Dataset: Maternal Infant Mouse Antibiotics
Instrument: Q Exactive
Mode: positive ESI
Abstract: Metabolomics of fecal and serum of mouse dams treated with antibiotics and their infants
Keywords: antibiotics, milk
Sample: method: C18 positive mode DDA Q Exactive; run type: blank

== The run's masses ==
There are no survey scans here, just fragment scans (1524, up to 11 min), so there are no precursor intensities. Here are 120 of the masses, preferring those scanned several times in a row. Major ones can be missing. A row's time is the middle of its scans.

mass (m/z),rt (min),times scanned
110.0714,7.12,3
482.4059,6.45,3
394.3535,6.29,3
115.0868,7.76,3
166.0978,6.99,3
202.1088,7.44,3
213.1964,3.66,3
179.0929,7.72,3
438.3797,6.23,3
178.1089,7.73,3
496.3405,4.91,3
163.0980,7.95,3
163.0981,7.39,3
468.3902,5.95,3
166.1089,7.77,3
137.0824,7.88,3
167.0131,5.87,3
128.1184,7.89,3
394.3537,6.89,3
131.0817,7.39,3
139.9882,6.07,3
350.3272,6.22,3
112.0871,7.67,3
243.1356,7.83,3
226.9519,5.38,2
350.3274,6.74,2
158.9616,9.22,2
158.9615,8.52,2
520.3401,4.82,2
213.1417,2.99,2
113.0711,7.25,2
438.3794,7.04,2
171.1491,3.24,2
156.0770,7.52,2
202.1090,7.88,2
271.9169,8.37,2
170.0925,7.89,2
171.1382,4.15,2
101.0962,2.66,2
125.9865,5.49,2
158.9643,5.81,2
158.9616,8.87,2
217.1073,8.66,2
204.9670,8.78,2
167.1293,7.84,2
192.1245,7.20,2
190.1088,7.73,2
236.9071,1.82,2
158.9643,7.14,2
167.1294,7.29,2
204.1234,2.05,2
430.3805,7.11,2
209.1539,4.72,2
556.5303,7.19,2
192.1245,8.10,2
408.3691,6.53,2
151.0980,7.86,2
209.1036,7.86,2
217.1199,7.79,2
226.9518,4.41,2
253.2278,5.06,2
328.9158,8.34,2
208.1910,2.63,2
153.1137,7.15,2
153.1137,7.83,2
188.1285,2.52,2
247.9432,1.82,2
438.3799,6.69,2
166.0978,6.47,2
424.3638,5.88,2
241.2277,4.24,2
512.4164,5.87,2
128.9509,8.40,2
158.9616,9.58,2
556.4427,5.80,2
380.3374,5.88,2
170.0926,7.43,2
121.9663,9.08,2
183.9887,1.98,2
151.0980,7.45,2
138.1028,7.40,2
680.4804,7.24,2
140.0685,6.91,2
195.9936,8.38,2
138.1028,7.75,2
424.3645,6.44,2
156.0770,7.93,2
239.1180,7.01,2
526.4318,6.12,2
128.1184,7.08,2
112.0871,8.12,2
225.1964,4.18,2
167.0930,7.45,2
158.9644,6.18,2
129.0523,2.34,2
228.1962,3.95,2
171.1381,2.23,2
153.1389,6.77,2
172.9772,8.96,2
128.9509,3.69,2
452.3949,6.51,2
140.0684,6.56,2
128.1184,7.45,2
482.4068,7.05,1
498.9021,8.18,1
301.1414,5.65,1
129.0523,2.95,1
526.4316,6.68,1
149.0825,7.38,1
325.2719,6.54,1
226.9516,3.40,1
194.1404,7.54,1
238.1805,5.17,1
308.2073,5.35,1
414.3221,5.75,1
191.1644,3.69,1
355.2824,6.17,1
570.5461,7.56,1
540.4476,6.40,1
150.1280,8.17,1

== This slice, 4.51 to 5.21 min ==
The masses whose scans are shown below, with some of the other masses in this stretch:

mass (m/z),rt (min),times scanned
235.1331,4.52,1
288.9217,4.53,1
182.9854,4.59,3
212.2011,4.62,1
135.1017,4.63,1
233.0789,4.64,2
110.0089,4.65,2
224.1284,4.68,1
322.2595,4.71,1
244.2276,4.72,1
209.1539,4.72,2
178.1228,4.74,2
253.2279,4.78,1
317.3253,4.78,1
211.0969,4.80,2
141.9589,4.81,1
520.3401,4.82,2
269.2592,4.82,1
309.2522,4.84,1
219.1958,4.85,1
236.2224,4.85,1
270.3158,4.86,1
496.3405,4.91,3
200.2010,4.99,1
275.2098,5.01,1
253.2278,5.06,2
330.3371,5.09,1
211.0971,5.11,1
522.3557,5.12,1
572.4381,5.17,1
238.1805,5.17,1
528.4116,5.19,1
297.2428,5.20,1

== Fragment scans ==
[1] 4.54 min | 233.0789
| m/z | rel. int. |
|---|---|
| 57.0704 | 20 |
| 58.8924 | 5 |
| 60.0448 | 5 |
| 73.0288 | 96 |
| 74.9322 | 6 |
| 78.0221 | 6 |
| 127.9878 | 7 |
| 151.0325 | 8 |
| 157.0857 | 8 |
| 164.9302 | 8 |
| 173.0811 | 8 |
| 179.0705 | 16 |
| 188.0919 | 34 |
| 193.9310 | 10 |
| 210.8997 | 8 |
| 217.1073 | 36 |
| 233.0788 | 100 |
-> [M+Na]+ of C11H14O4, probably 2-(2-Hydroxyethoxy)ethyl benzoate, O=C(OCCOCCO)c1ccccc1. Likely class: Benzene and substituted derivatives. This ion alone may not settle the call.
Assigned peaks: 57.0704 = C4H9+ | 73.0288 = C3H5O2+ | 157.0857 = C8H13O3+ (C3HNaO lost) | 173.0811 = C8H13O4+ (C3HNa lost) | 179.0705 = C10H11O3+ (piece *COCCOC(=O)c1ccccc1) | 233.0788 = C11H14NaO4+ (precursor)

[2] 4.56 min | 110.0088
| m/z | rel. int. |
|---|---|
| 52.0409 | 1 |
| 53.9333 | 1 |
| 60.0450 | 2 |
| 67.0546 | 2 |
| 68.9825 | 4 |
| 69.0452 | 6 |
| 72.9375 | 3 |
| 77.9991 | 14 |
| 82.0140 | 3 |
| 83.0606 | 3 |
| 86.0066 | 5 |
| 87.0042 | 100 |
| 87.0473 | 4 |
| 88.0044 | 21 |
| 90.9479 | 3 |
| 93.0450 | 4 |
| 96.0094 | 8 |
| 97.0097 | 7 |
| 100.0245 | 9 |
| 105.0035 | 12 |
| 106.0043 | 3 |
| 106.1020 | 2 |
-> Likely magnesium adduct ion: MgC3H4NO2+.

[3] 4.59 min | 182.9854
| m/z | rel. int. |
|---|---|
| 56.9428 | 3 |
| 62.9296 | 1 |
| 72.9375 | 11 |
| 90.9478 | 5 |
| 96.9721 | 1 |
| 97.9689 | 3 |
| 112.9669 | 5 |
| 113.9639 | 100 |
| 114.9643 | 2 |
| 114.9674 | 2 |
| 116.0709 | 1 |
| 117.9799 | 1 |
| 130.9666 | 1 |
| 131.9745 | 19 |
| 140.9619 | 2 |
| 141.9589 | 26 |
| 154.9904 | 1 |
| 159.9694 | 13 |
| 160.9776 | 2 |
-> Likely inorganic or metal-containing ion.

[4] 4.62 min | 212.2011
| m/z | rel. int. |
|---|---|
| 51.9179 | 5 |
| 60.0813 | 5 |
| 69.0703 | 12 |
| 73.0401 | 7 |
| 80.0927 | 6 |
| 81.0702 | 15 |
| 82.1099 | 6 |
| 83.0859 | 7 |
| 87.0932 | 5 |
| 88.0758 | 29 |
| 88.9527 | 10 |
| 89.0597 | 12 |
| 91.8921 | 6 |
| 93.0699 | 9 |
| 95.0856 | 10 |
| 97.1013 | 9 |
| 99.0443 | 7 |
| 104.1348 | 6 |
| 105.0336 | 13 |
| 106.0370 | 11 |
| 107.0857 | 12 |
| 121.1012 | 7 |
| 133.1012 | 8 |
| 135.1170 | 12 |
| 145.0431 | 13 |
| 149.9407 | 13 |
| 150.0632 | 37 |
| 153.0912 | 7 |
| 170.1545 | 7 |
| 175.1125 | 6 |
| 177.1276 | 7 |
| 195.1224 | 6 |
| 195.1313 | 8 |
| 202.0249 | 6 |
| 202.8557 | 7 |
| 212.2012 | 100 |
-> Tentative composition C13H26NO+.

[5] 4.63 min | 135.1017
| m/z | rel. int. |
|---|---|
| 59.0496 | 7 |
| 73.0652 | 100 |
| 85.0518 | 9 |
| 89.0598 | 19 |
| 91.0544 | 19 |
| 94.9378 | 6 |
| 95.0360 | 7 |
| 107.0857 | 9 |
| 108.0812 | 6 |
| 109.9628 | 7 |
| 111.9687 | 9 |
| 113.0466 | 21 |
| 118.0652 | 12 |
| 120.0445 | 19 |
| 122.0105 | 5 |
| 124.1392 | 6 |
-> Tentatively 2-(2-Ethoxyethoxy)ethanol, CCOCCOCCO (C6H14O3, [M+H]+). Likely class: Organooxygen compounds.
Chance of each structure for C6H14O3 [M+H]+: 2-(2-Ethoxyethoxy)ethanol, CCOCCOCCO 0.69 | something else 0.31
Assigned peaks: 59.0496 = C3H7O+ (C3H8O2 lost) | 73.0652 = C4H9O+ (C2H6O2 lost) | 89.0598 = C4H9O2+ (C2H6O lost)

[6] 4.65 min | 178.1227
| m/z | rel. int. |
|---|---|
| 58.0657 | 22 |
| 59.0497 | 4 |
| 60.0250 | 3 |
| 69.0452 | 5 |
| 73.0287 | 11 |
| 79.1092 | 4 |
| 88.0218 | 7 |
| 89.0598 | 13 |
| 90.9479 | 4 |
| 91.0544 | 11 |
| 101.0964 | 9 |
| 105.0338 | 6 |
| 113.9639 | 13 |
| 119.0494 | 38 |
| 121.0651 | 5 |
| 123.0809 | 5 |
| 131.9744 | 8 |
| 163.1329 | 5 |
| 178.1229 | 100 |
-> Composition C11H16NO+; not identified further.
Chance of each structure for C11H16NO [M]+: trimethyl(phenacyl)azanium, C[N+](C)(C)CC(=O)c1ccccc1 0.26 | (2-formylphenyl)methyl-trimethylazanium, C[N+](C)(C)Cc1ccccc1C=O 0.20 | (3-formylphenyl)methyl-trimethylazanium, C[N+](C)(C)Cc1cccc(C=O)c1 0.13 | [(E)-2-(4-hydroxyphenyl)ethenyl]-trimethylazanium, C[N+](C)(C)C=Cc1ccc(O)cc1 0.12 | (4-formylphenyl)methyl-trimethylazanium, C[N+](C)(C)Cc1ccc(C=O)cc1 0.05 | something else 0.24
Assigned peaks: 58.0657 = C3H8N+ | 59.0497 = C3H7O+ | 91.0544 = C7H7+ (C4H9NO lost) | 101.0964 = C6H13O+ (C5H3N lost) | 105.0338 = C7H5O+ (C4H11N lost) | 119.0494 = C8H7O+ (C3H9N lost) | 121.0651 = C8H9O+ (C3H7N lost) | 123.0809 = C8H11O+ (C3H5N lost) | 178.1229 = C11H16NO+ (precursor)

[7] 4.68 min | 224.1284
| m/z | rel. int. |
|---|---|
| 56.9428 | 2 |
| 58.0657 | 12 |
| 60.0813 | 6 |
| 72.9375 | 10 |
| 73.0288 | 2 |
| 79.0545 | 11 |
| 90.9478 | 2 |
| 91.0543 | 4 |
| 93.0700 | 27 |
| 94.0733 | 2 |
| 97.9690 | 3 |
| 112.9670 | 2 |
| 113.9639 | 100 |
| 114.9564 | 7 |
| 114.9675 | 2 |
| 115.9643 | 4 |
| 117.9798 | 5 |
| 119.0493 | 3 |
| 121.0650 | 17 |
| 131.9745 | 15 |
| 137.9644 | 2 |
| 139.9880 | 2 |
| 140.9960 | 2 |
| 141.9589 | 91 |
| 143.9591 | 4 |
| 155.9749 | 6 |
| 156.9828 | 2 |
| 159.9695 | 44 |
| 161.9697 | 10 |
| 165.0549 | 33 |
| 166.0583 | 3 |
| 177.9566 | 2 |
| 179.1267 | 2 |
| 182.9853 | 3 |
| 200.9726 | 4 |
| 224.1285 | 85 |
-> Composition C12H18NO3+; not identified further. This scan alone may not settle the call. Some main peaks are unassigned, so the spectrum may be mixed.

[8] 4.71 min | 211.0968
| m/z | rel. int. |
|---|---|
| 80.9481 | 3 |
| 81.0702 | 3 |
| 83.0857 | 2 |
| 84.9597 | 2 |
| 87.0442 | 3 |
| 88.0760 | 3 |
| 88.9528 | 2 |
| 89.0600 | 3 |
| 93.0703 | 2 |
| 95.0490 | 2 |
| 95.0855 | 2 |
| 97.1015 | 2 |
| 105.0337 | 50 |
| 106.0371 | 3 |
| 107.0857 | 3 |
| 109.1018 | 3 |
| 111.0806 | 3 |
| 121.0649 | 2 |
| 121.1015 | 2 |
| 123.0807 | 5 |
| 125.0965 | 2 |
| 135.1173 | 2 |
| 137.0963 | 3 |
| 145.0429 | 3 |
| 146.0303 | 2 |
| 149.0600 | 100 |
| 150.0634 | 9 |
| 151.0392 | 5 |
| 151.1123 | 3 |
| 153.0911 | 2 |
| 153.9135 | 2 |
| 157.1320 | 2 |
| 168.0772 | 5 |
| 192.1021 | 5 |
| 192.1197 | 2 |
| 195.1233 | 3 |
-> Ion C11H15O4+, likely [M+H]+ of C11H14O4; structure open. Likely class: Benzene and substituted derivatives.
Chance of each structure for C11H14O4 [M+H]+: 2-(2-Hydroxyethoxy)ethyl benzoate, O=C(OCCOCCO)c1ccccc1 0.55 | something else 0.45
Assigned peaks: 105.0337 = C7H5O+ | 123.0807 = C8H11O+ (C3H4O3 lost) | 149.0600 = C9H9O2+ (C2H6O2 lost) | 151.0392 = C8H7O3+ (C3H8O lost)

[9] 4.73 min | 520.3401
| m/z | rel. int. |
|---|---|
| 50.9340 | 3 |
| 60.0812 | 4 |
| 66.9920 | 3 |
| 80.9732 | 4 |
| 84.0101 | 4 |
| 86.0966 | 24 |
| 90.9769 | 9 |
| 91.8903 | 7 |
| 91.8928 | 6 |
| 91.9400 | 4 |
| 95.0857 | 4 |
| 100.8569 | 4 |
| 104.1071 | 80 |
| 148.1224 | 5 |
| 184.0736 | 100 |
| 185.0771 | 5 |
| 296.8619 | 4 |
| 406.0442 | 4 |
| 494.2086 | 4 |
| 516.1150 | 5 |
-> [M+H]+ of LPC 18:2, C26H50NO7P (rule-based lipid annotation). Double-bond position and branching are not determined.
Assigned peaks: 86.0966 = C5H12N+ | 95.0857 = C7H11+ | 104.1071 = C5H14NO+ | 184.0736 = C5H15NO4P+

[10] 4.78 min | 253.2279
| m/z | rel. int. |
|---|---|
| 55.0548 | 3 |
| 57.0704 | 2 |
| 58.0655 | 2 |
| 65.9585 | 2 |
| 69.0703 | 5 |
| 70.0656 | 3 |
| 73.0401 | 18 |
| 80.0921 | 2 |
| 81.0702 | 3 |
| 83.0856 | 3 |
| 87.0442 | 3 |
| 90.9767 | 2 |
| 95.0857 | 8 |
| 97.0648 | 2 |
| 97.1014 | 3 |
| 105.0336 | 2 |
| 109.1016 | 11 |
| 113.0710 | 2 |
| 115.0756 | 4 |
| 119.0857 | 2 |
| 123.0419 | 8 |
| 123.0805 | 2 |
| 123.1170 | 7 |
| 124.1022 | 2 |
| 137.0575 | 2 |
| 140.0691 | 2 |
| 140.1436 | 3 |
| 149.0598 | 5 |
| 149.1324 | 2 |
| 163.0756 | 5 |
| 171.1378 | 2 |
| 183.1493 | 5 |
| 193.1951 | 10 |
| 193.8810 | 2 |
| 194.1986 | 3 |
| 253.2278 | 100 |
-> Composition C15H29N2O+; not identified further.
Assigned peaks: 55.0548 = C4H7+ | 57.0704 = C4H9+ | 58.0655 = C3H8N+ | 69.0703 = C5H9+ | 70.0656 = C4H8N+ | 73.0401 = C2H5N2O+ | 81.0702 = C6H9+ | 83.0856 = C6H11+ | 95.0857 = C7H11+ | 97.0648 = C6H9O+ | 97.1014 = C7H13+ | 105.0336 = C7H5O+ | 109.1016 = C8H13+ | 113.0710 = C5H9N2O+ | 119.0857 = C9H11+ | 123.0805 = C8H11O+ | 123.1170 = C9H15+ | 140.1436 = C9H18N+ | 149.1324 = C11H17+ | 183.1493 = C10H19N2O+ (C5H10 lost) | 193.1951 = C14H25+ (CH4N2O lost) | 253.2278 = C15H29N2O+ (precursor)

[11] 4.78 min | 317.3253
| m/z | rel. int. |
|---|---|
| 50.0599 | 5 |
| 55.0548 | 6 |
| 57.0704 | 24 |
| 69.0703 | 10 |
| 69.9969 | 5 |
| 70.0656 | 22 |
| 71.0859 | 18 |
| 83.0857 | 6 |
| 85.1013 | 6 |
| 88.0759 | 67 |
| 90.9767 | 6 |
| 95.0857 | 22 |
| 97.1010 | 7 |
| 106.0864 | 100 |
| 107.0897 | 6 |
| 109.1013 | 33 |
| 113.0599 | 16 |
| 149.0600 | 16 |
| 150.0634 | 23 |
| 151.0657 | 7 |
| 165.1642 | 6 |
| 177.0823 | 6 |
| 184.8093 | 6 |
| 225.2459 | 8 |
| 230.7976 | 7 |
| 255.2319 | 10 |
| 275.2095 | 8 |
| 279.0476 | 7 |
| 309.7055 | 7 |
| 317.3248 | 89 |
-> Fragments with one fitting formula: 113.0599 C6H9O2+, 109.1013 C8H13+, 106.0864 C4H12NO2+, 97.1010 C7H13+, 95.0857 C7H11+, 88.0759 C4H10NO+, 85.1013 C6H13+, 83.0857 C6H11+, 71.0859 C5H11+, 70.0656 C4H8N+, 69.0703 C5H9+, 57.0704 C4H9+, 55.0548 C4H7+.

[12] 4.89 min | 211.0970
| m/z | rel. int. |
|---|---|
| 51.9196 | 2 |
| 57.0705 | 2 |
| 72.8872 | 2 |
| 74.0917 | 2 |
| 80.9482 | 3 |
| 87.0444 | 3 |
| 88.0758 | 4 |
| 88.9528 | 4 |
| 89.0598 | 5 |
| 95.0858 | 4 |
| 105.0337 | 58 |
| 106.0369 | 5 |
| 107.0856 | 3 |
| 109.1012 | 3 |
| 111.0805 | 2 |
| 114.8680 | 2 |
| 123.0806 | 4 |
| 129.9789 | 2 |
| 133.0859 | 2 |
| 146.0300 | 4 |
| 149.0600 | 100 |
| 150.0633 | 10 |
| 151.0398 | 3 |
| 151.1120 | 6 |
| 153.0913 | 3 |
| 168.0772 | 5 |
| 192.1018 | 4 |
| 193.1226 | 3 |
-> Ion C11H15O4+, likely [M+H]+ of C11H14O4; structure open. Likely class: Benzene and substituted derivatives.
Chance of each structure for C11H14O4 [M+H]+: 2-(2-Hydroxyethoxy)ethyl benzoate, O=C(OCCOCCO)c1ccccc1 0.55 | something else 0.45
Assigned peaks: 89.0598 = C4H9O2+ | 105.0337 = C7H5O+ | 149.0600 = C9H9O2+ (C2H6O2 lost)

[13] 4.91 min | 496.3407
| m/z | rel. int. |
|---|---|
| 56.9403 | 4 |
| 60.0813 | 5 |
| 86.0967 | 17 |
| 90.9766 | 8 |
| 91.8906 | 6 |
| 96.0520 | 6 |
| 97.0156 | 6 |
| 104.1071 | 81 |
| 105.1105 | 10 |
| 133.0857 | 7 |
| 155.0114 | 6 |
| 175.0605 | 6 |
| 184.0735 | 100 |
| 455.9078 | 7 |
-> Lipid: LPC 16:0 (C24H50NO7P, [M+H]+).
Assigned peaks: 60.0813 = C3H10N+ | 86.0967 = C5H12N+ | 104.1071 = C5H14NO+ | 155.0114 = C3H8O5P+ | 184.0735 = C5H15NO4P+

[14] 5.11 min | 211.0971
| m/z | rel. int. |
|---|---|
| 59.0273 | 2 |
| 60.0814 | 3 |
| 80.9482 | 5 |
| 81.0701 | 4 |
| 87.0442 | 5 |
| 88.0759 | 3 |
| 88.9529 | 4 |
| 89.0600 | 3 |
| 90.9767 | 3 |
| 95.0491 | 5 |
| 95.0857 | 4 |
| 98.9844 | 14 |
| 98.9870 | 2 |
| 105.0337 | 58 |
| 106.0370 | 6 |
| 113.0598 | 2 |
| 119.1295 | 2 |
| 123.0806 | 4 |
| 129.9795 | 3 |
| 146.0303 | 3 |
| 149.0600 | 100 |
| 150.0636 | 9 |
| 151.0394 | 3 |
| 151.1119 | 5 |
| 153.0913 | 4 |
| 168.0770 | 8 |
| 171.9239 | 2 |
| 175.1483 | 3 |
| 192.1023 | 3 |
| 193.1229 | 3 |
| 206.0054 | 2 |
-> Ion C11H15O4+, likely [M+H]+ of C11H14O4; structure open.
Chance of each structure for C11H14O4 [M+H]+: 2-(2-Hydroxyethoxy)ethyl benzoate, O=C(OCCOCCO)c1ccccc1 0.55 | something else 0.45
Assigned peaks: 81.0701 = C6H9+ | 87.0442 = C4H7O2+ | 95.0491 = C6H7O+ | 105.0337 = C7H5O+ | 149.0600 = C9H9O2+ (C2H6O2 lost) | 153.0913 = C9H13O2+ (C2H2O2 lost)

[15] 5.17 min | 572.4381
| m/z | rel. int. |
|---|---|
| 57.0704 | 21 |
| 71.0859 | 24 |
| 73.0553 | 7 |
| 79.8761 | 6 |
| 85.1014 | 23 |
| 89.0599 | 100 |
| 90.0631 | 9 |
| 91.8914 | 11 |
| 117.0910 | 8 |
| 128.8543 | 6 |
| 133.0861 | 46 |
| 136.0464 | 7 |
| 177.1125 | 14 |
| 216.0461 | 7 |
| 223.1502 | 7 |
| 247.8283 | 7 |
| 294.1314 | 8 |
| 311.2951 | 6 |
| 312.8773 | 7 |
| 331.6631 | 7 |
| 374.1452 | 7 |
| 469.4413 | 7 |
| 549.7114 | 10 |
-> Ion C28H62NO10+, likely [M+NH4]+ of C28H58O10; structure open. Likely class: Organooxygen compounds.
Chance of each structure for C28H58O10 [M+NH4]+: CCCCCCCCCCOCCOCCOCCOCCOCCOCCOCCOCCOCCO 0.53 | CC(C)CCCCCCCOCCOCCOCCOCCOCCOCCOCCOCCOCCO 0.04 | something else 0.43
Assigned peaks: 57.0704 = C4H9+ | 71.0859 = C5H11+ | 85.1014 = C6H13+ | 89.0599 = C4H9O2+ | 117.0910 = C6H13O2+ | 133.0861 = C6H13O3+ | 177.1125 = C8H17O4+ | 311.2951 = C20H39O2+

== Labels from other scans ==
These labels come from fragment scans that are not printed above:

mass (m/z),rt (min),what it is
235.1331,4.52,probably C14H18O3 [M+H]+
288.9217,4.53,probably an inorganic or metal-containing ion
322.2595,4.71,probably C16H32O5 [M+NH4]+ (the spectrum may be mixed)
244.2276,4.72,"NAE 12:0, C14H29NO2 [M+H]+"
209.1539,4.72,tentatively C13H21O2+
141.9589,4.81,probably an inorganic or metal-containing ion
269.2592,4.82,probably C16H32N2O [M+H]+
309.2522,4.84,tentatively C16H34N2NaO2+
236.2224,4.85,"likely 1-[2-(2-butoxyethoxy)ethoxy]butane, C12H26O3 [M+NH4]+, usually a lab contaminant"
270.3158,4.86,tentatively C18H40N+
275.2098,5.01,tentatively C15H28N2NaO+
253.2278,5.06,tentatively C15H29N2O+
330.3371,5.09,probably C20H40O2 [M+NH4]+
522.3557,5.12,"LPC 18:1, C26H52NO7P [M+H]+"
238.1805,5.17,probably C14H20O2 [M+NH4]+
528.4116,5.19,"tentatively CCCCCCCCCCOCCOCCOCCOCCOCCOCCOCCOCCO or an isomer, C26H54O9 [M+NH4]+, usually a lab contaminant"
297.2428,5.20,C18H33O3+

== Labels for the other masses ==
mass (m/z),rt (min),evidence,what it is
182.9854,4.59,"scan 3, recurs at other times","probably an inorganic or metal-containing ion (perhaps background, or a peak's tail)"
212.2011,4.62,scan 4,tentatively C13H26NO+
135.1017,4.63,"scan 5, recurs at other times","tentatively 2-(2-Ethoxyethoxy)ethanol, C6H14O3 [M+H]+, usually a lab contaminant (perhaps background, or a peak's tail)"
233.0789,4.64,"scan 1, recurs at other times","likely 2-(2-Hydroxyethoxy)ethyl benzoate, C11H14O4 [M+Na]+, usually a lab contaminant (perhaps background, or a peak's tail)"
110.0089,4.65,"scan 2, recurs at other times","probably a magnesium adduct ion (perhaps background, or a peak's tail)"
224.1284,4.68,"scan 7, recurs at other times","probably C12H18NO3+ (the spectrum may be mixed) (perhaps background, or a peak's tail)"
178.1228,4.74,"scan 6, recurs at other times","C11H16NO+ (perhaps background, or a peak's tail)"
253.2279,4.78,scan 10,C15H29N2O+
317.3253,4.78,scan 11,unknown
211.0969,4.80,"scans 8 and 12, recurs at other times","probably C11H14O4 [M+H]+ (perhaps background, or a peak's tail)"
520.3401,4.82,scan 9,"LPC 18:2, C26H50NO7P [M+H]+"
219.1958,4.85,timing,"probably [M+H]+ of the molecule that gives 236.2224 (likely 1-[2-(2-butoxyethoxy)ethoxy]butane), usually a lab contaminant"
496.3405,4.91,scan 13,"LPC 16:0, C24H50NO7P [M+H]+"
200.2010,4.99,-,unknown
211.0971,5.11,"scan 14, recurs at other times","probably C11H14O4 [M+H]+ (perhaps background, or a peak's tail)"
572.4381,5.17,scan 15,probably C28H58O10 [M+NH4]+

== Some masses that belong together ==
- At 4.85 min, 2 masses probably come from one molecule, likely 1-[2-(2-butoxyethoxy)ethoxy]butane (C12H26O3), usually a lab contaminant: 236.2224 [M+NH4]+ and 219.1958 [M+H]+.